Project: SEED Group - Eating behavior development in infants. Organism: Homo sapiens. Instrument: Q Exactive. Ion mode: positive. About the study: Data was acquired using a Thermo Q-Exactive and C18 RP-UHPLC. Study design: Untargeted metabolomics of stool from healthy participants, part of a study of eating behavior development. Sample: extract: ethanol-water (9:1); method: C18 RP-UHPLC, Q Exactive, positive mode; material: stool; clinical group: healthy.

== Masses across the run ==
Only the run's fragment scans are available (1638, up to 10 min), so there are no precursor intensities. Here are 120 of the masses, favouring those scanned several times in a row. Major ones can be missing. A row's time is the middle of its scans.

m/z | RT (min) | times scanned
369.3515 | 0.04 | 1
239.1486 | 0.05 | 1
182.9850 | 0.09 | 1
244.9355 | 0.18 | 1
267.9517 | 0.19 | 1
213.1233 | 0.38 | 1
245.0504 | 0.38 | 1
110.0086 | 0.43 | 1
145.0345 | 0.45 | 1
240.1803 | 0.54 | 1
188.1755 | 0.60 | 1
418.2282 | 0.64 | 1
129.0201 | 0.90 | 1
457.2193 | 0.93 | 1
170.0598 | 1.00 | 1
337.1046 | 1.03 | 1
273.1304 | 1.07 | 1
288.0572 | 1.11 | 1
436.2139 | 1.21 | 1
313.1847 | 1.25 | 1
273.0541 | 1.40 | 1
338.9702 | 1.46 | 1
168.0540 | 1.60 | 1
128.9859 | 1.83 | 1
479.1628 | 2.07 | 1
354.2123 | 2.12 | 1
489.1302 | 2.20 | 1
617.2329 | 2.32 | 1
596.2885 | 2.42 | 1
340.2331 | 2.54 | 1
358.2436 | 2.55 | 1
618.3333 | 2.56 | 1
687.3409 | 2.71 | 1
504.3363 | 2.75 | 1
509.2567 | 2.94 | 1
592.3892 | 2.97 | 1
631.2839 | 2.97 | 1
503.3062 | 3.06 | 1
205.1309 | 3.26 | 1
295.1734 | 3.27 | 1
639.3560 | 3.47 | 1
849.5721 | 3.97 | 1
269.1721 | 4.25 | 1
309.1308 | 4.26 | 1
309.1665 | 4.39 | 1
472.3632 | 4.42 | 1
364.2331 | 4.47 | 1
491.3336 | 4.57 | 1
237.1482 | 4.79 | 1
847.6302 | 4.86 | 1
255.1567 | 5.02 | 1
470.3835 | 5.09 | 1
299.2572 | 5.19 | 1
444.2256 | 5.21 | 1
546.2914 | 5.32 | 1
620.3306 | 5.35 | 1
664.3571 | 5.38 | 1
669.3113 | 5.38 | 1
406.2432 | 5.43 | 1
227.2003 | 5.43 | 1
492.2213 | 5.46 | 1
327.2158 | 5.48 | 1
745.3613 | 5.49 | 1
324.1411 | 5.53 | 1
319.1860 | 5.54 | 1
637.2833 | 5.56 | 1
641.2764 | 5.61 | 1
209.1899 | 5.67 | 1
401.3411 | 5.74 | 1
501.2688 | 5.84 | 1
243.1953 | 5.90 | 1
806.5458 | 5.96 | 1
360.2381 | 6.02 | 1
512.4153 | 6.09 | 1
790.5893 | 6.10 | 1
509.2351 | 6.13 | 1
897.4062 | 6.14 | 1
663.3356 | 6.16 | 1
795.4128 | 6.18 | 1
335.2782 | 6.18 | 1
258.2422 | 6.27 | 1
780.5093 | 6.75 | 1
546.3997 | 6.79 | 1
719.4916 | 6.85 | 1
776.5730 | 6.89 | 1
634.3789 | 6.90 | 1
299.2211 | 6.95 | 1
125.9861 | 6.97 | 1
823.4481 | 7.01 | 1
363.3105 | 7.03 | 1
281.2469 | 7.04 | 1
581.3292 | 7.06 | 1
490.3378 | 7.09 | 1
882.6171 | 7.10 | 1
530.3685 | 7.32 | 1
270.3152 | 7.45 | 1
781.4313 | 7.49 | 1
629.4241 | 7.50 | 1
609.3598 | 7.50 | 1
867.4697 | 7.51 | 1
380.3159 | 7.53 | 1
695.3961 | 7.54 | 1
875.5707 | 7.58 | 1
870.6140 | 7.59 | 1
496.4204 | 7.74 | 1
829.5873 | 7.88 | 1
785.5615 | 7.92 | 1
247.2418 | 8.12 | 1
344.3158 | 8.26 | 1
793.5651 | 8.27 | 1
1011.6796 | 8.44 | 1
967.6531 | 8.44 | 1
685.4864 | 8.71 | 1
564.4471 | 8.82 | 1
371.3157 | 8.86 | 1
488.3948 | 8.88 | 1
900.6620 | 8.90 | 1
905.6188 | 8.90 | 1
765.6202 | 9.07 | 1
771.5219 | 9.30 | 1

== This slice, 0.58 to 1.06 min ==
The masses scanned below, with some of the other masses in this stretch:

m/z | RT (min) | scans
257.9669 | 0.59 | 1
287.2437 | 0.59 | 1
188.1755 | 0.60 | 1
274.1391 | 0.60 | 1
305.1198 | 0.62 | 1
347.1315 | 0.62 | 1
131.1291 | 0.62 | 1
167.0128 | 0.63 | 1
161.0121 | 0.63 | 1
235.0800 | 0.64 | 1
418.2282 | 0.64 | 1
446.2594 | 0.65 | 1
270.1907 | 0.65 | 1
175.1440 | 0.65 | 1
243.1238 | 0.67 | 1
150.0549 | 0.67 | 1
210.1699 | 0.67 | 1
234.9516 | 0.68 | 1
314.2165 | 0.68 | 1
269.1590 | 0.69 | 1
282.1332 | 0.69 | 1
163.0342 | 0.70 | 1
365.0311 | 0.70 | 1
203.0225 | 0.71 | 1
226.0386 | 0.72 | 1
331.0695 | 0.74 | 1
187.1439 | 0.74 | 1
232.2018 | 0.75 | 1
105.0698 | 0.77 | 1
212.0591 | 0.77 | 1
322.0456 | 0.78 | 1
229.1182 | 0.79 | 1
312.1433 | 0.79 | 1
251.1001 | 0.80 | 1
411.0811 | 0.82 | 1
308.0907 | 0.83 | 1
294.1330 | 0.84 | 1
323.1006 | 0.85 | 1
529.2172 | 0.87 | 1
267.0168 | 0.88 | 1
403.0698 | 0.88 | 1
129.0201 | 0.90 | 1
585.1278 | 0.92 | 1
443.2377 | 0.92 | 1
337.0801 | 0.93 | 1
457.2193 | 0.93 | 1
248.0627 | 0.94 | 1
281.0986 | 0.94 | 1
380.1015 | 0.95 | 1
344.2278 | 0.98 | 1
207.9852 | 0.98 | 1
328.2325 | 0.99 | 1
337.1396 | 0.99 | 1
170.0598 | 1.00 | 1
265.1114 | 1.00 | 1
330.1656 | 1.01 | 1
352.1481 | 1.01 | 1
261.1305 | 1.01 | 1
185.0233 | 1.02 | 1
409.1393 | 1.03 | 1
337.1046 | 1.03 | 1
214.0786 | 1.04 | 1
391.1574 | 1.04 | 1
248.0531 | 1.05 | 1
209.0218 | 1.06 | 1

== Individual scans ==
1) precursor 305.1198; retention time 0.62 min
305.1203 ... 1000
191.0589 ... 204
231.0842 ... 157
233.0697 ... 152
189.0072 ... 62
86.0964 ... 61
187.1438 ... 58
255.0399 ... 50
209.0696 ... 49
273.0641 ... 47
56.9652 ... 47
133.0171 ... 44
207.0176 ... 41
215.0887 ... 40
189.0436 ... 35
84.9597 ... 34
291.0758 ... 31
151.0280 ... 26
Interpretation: Fragments with one fitting formula: 86.0964 C5H12N+. Possible markers: 86.0964 (leucine or isoleucine immonium). No formula scored well. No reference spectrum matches.

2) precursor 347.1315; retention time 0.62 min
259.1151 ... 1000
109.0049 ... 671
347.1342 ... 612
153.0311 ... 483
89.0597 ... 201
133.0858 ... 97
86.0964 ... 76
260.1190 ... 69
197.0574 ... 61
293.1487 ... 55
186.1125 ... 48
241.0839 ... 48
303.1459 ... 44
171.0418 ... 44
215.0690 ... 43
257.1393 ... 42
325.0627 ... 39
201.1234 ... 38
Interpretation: Fragments with one fitting formula: 89.0597 C4H9O2+, 86.0964 C5H12N+. Possible markers: 89.0597 (polyethylene glycol unit). No formula scored well. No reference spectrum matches.

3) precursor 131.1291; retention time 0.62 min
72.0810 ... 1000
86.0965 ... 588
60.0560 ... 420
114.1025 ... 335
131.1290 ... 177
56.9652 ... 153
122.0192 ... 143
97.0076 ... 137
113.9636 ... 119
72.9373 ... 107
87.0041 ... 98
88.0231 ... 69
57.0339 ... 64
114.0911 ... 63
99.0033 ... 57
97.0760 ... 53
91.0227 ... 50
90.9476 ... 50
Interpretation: Likely Agmatine, N=C(N)NCCCCN (C5H14N4, [M+H]+). Confidence 0.73.
Peak formulas, by exact mass:
- 131.1290 precursor
- 114.1025 C5H12N3+ (loss of NH3)
- 72.0810 C4H10N+ from *CCCCN
Ranked candidates for C5H14N4 [M+H]+:
- Agmatine, N=C(N)NCCCCN 0.73
- 2-(3-aminobutyl)guanidine, CC(N)CCN=C(N)N 0.03
- other 0.24

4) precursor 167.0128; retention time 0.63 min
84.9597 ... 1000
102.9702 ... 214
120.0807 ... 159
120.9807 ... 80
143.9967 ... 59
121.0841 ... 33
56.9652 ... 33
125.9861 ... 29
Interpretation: Probably not a sample metabolite as such: calcium adduct ion, CaC5H7N2O2+. Confidence 0.86.

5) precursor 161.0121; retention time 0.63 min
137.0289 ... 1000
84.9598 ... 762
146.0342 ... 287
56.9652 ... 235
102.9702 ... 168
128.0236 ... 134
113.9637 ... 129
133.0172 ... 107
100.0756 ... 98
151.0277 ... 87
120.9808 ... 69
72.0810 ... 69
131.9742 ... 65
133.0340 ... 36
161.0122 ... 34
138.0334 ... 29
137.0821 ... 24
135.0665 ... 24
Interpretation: Probably not a sample metabolite as such: calcium adduct ion, CaC4H9O4+. This scan alone may not settle the call. Confidence 0.71.

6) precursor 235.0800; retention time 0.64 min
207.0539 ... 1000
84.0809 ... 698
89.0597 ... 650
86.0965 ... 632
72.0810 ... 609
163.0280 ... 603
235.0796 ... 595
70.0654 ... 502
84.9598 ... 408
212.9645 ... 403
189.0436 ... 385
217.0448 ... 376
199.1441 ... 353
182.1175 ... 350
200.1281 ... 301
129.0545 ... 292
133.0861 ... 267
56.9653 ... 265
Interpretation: Fragments with one fitting formula: 129.0545 C6H9O3+, 89.0597 C4H9O2+, 84.0809 C5H10N+, 72.0810 C4H10N+, 70.0654 C4H8N+. Possible markers: 89.0597 (polyethylene glycol unit), 84.0809 (lysine or pipecolate immonium), 70.0654 (proline immonium). No formula scored well. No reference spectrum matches.

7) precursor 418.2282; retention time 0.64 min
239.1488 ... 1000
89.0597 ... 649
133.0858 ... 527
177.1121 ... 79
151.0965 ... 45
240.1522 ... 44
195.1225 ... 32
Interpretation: Likely formula C16H32O11 ([M+NH4]+, ion C16H36NO11+). Confidence 1.00.
Peak formulas, by exact mass:
- 239.1488 C10H23O6+
- 177.1121 C8H17O4+
- 151.0965 C6H15O4+
- 89.0597 C4H9O2+
Ranked candidates for C16H32O11 [M+NH4]+:
- OCCOCCOCCOCCOCCOC1OC(CO)C(O)C(O)C1O (in silico) 0.20
- other 0.80

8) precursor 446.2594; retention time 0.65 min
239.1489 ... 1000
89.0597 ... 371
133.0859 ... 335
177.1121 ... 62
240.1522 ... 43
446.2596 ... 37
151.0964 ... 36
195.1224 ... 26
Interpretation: Ranked ion formulas (unconfirmed): C18H40NO11+, score 0.57. If right, neutral C18H36O11, [M+NH4]+. Assuming C18H40NO11+: fragments: 239.1489 C10H23O6+, 177.1121 C8H17O4+, 89.0597 C4H9O2+. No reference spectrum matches.

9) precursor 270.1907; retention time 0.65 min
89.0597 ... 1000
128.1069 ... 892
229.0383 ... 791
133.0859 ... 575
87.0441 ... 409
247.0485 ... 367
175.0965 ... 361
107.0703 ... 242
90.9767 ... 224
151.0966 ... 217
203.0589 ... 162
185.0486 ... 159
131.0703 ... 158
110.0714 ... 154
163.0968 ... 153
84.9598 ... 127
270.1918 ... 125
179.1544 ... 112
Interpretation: Ion formula probably C12H24N5O2+. This scan alone may not settle the call.

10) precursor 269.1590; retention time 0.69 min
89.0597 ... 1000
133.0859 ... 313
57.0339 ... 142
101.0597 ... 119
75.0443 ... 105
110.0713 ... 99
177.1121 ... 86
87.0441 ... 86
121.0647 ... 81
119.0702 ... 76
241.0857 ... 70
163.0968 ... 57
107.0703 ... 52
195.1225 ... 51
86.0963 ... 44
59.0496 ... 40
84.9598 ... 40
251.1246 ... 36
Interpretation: Likely formula C11H24O7 ([M+H]+, ion C11H25O7+). Confidence 0.95. Class: Glycerolipids.
Peak formulas, by exact mass:
- 195.1225 C8H19O5+ (loss of C3H6O2)
- 177.1121 C8H17O4+ (loss of C3H8O3)
- 163.0968 C7H15O4+
- 121.0647 C8H9O+
- 119.0702 C5H11O3+
- 107.0703 C4H11O3+
- 101.0597 C5H9O2+
- 89.0597 C4H9O2+
- 87.0441 C4H7O2+
- 75.0443 C3H7O2+
- 59.0496 C3H7O+
- 57.0339 C3H5O+
Ranked candidates for C11H24O7 [M+H]+:
- OCCOCCOCCOCC(O)COCCO (in silico) 0.12
- OCCOCCOCCOCCOCC(O)CO 0.11
- other 0.77

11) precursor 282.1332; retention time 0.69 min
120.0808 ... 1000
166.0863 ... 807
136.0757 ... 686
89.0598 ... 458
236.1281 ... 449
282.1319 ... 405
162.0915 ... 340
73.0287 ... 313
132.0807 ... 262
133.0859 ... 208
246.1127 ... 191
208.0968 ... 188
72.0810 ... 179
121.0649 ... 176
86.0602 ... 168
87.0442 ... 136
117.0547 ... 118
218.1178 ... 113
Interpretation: Likely formula C14H19NO5 ([M+H]+, ion C14H20NO5+). Confidence 0.85.
Peak formulas, by exact mass:
- 282.1319 precursor
- 246.1127 C14H16NO3+ (loss of 2 H2O)
- 236.1281 C13H18NO3+ (loss of CH2O2)
- 218.1178 C13H16NO2+ (loss of CH2O2 + H2O)
- 208.0968 C11H14NO3+ (loss of C3H6O2)
- 166.0863 C9H12NO2+
- 162.0915 C10H12NO+
- 136.0757 C8H10NO+
- 132.0807 C9H10N+
- 121.0649 C8H9O+
- 120.0808 C8H10N+
- 117.0547 C5H9O3+
- 89.0598 C4H9O2+
- 87.0442 C4H7O2+
- 86.0602 C4H8NO+
- 73.0287 C3H5O2+
- 72.0810 C4H10N+

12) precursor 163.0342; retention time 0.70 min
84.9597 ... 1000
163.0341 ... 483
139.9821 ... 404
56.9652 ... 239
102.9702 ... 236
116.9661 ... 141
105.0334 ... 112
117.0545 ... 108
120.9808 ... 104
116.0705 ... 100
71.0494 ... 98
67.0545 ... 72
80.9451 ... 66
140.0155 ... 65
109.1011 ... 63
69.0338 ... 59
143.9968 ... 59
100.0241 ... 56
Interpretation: No formula scored well. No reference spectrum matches.

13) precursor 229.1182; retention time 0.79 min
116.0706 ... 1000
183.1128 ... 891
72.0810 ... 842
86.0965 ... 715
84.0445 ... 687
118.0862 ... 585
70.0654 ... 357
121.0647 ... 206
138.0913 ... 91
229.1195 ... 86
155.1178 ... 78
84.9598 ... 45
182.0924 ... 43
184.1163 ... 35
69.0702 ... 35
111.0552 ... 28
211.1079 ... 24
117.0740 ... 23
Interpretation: Likely formula C10H16N2O4 ([M+H]+, ion C10H17N2O4+). Confidence 0.89.
Peak formulas, by exact mass:
- 229.1195 precursor
- 183.1128 C9H15N2O2+ (loss of CH2O2)
- 155.1178 C8H15N2O+ (loss of C2H2O3)
- 138.0913 C8H12NO+ (loss of C2H5NO3)
- 121.0647 C8H9O+
- 118.0862 C5H12NO2+
- 116.0706 C5H10NO2+
- 86.0965 C5H12N+
- 84.0445 C4H6NO+
- 72.0810 C4H10N+
- 70.0654 C4H8N+
Ranked candidates for C10H16N2O4 [M+H]+:
- Pyroglutamylvaline, CC(C)C(NC(=O)C1CCC(=O)N1)C(=O)O 0.24
- Hydroxyprolyl-Proline, O=C(O)C1CCCN1C(=O)C1CC(O)CN1 0.03
- CC(C)C(N)C(=O)N1C(=O)CCC1C(=O)O 0.03
- other 0.70

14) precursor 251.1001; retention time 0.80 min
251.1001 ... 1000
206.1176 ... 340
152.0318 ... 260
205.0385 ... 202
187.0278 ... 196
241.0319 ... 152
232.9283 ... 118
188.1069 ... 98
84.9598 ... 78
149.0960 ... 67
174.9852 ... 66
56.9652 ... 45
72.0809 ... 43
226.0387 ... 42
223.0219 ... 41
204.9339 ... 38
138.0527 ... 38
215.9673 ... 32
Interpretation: Elutes with scan 13, and together they fit one molecule, C10H16N2O4, as [M+H]+ there and [M+Na]+ here. The ion is then C10H16N2NaO4+.

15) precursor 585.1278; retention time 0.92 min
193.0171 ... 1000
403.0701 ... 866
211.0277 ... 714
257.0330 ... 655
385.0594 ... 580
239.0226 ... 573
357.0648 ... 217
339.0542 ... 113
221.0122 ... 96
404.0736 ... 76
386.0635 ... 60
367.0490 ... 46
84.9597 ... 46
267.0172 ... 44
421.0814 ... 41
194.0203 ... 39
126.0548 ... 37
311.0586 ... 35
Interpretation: Ranked ion formulas (unconfirmed): C25H29O14S+, score 0.10. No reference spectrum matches.

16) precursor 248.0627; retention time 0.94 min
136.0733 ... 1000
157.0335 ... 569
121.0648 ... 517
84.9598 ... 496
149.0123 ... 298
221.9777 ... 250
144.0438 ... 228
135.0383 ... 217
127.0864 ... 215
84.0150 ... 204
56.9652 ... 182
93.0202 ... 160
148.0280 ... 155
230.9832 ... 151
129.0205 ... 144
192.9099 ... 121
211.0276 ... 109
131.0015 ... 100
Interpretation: No formula scored well. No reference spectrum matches.

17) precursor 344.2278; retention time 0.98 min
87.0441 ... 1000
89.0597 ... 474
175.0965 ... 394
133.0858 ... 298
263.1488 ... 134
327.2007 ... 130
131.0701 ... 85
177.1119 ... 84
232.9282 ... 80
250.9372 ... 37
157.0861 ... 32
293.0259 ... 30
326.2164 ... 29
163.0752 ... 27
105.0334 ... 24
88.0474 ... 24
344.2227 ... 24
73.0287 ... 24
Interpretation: [M+NH4]+ of C14H30O8; best candidate, uncertain: heptaethylene glycol, OCCOCCOCCOCCOCCOCCOCCO. Confidence 0.61.
Peak formulas, by exact mass:
- 327.2007 C14H31O8+ (loss of NH3)
- 263.1488 C12H23O6+
- 177.1119 C8H17O4+
- 175.0965 C8H15O4+
- 131.0701 C6H11O3+
- 89.0597 C4H9O2+
- 87.0441 C4H7O2+
Ranked candidates for C14H30O8 [M+NH4]+:
- heptaethylene glycol, OCCOCCOCCOCCOCCOCCOCCO 0.61
- other 0.39

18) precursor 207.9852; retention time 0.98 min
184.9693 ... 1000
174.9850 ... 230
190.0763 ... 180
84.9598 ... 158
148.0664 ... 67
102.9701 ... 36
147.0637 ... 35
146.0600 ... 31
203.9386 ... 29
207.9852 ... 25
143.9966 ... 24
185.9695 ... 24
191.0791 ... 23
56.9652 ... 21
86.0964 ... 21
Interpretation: Likely inorganic or metal-containing ion. Confidence 0.80.

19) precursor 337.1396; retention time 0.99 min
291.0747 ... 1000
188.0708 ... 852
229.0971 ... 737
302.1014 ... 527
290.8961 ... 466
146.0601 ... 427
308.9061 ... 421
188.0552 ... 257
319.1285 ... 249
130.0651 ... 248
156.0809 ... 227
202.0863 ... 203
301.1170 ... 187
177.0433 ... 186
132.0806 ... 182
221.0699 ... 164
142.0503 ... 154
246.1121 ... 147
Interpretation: Likely formula C16H20N2O6 ([M+H]+, ion C16H21N2O6+). Confidence 0.95.
Peak formulas, by exact mass:
- 319.1285 C16H19N2O5+ (loss of H2O)
- 302.1014 C16H16NO5+ (loss of H2O + NH3)
- 301.1170 C16H17N2O4+ (loss of 2 H2O)
- 291.0747 C14H13NO6+•
- 246.1121 C14H16NO3+ (loss of C2H5NO3)
- 229.0971 C13H13N2O2+
- 221.0699 C14H9N2O+
- 202.0863 C12H12NO2+
- 188.0708 C11H10NO2+
- 188.0552 C7H10NO5+
- 156.0809 C11H10N+
- 146.0601 C9H8NO+
- 142.0503 C6H8NO3+
- 132.0806 C9H10N+
- 130.0651 C9H8N+

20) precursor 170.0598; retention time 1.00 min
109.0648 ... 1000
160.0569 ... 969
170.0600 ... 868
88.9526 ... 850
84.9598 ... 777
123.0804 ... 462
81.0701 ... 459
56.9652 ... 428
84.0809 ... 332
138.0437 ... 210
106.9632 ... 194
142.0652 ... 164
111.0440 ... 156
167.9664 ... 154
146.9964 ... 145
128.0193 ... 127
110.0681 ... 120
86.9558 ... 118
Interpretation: Ion formula probably C11H8NO+. This scan alone may not settle the call. Much of the strong signal is not assigned to this ion.

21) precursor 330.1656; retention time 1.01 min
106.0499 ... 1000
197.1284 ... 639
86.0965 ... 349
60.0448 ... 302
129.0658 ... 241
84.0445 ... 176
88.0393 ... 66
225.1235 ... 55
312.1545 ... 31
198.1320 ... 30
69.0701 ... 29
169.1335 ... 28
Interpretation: The ion is C14H24N3O6+. Confidence 1.00.
Peak formulas, by exact mass:
- 225.1235 C11H17N2O3+
- 197.1284 C10H17N2O2+
- 129.0658 C5H9N2O2+
- 106.0499 C3H8NO3+
- 88.0393 C3H6NO2+
- 86.0965 C5H12N+
- 84.0445 C4H6NO+
- 60.0448 C2H6NO+
Ranked candidates:
- Glu-Leu-Ser, CC(C)CC(NC(=O)C(N)CCC(=O)O)C(=O)NC(CO)C(=O)O as [M+H-H2O]+ 0.12
- CC(C)CC(NC(=O)C1CCC(=O)N1)C(=O)NC(CO)C(=O)O as [M+H]+ (in silico) 0.07
- Glu-Ile-Ser, CCC(C)C(NC(=O)C(N)CCC(=O)O)C(=O)NC(CO)C(=O)O as [M+H-H2O]+ 0.04
- other 0.77

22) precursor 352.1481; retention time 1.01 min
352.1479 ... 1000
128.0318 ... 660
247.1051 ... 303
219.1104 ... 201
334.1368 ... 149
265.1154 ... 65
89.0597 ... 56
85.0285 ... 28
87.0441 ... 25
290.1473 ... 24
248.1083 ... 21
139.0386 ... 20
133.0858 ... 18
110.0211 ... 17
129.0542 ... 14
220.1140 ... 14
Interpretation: Likely formula C14H23N3O6 ([M+Na]+, ion C14H23N3NaO6+). Confidence 0.98.
Peak formulas, by exact mass:
- 352.1479 precursor
- 334.1368 C14H21N3NaO5+ (loss of H2O)
- 265.1154 C11H18N2NaO4+ (loss of C3H5NO2)
- 247.1051 C11H16N2NaO3+
- 219.1104 C10H16N2NaO2+
- 128.0318 C3H7NNaO3+
- 89.0597 C4H9O2+
- 85.0285 C4H5O2+

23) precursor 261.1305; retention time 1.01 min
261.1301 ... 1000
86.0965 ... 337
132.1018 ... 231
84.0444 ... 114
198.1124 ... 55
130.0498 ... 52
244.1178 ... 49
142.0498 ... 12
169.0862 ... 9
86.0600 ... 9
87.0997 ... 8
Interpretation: Fragments with one fitting formula: 132.1018 C6H14NO2+, 86.0965 C5H12N+, 84.0444 C4H6NO+. Possible markers: 86.0965 (leucine or isoleucine immonium), 84.0444 (glutamate or glutamine fragment). No formula scored well. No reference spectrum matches.

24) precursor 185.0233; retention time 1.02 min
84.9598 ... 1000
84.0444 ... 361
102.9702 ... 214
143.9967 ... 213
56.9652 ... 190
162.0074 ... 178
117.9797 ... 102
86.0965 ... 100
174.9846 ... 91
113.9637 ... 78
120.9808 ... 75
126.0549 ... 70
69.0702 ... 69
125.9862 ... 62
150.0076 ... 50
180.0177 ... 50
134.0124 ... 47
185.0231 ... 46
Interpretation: Probably not a sample metabolite as such: calcium adduct ion, CaC5H9N2O3+. Confidence 0.68.

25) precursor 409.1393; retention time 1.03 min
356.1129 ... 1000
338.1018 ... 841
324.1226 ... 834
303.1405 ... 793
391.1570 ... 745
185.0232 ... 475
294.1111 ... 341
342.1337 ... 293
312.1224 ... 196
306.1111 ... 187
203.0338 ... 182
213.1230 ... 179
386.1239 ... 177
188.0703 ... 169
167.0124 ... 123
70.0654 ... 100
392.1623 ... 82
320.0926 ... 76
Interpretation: Fragments with one fitting formula: 70.0654 C4H8N+. Ranked ion formulas (unconfirmed): C22H21N2O6+, score 0.33. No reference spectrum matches.

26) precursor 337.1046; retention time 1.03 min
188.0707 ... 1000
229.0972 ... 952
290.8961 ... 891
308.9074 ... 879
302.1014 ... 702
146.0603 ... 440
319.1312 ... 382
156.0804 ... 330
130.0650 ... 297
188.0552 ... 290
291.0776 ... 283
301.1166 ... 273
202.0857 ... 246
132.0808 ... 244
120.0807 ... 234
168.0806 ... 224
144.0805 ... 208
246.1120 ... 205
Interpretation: Likely metal adduct ion. Confidence 0.52.

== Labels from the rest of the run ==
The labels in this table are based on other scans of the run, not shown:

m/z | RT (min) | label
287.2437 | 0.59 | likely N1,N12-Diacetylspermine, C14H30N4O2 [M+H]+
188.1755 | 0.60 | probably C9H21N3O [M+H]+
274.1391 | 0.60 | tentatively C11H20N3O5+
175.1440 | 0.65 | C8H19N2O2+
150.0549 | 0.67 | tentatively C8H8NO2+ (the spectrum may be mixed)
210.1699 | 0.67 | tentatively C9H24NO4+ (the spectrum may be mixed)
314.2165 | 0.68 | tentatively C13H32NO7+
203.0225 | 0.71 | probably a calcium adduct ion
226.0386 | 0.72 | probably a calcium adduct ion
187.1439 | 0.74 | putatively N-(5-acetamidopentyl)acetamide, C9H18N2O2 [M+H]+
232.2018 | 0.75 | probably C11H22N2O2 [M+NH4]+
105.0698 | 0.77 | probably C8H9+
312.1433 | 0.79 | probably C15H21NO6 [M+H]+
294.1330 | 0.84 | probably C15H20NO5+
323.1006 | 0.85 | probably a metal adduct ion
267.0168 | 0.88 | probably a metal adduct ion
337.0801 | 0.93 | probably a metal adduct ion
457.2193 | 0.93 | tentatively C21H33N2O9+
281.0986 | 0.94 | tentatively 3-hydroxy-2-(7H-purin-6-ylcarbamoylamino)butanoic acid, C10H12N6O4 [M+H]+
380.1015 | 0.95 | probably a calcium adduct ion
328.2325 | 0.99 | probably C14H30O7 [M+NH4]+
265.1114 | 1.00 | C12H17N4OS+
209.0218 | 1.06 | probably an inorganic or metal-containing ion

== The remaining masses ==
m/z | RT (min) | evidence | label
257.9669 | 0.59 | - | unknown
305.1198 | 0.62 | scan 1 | unknown
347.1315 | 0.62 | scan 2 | unknown
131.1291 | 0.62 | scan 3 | likely Agmatine, C5H14N4 [M+H]+
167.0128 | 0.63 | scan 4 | probably a calcium adduct ion
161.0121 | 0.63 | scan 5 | probably a calcium adduct ion
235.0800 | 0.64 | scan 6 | unknown
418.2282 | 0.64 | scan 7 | probably C16H32O11 [M+NH4]+
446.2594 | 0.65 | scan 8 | unknown
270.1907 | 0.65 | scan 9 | tentatively C12H24N5O2+
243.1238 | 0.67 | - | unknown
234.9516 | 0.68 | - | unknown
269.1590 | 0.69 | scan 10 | probably C11H24O7 [M+H]+
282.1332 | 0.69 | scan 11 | probably C14H19NO5 [M+H]+
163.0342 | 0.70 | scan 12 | unknown
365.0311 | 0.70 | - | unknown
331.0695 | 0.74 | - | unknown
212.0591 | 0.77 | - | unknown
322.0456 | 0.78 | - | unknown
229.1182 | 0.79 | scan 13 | probably C10H16N2O4 [M+H]+
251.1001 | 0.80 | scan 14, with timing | probably [M+Na]+ of the molecule that gives 229.1182 (C10H16N2O4)
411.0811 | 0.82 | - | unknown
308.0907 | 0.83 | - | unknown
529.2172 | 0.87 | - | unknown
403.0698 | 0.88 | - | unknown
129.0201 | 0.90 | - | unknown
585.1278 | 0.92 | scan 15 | unknown
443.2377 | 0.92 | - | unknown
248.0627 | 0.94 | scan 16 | unknown
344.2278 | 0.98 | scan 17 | tentatively heptaethylene glycol, C14H30O8 [M+NH4]+, usually a lab contaminant
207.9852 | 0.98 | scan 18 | probably an inorganic or metal-containing ion
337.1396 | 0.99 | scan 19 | probably C16H20N2O6 [M+H]+
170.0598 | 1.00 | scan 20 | tentatively C11H8NO+ (the spectrum may be mixed)
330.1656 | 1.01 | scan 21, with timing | probably [M+H]+ of the molecule that gives 352.1481 (C14H23N3O6)
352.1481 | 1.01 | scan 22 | probably C14H23N3O6 [M+Na]+
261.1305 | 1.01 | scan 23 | unknown
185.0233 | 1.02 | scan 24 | probably a calcium adduct ion
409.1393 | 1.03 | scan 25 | unknown
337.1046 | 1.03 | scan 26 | probably a metal adduct ion
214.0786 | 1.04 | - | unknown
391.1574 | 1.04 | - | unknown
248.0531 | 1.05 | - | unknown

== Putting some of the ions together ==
- At 0.79 min, 2 masses probably come from one molecule, C10H16N2O4: 229.1182 [M+H]+ and 251.1001 [M+Na]+.
- At 1.01 min, 2 masses probably come from one molecule, C14H23N3O6: 352.1481 [M+Na]+ and 330.1656 [M+H]+.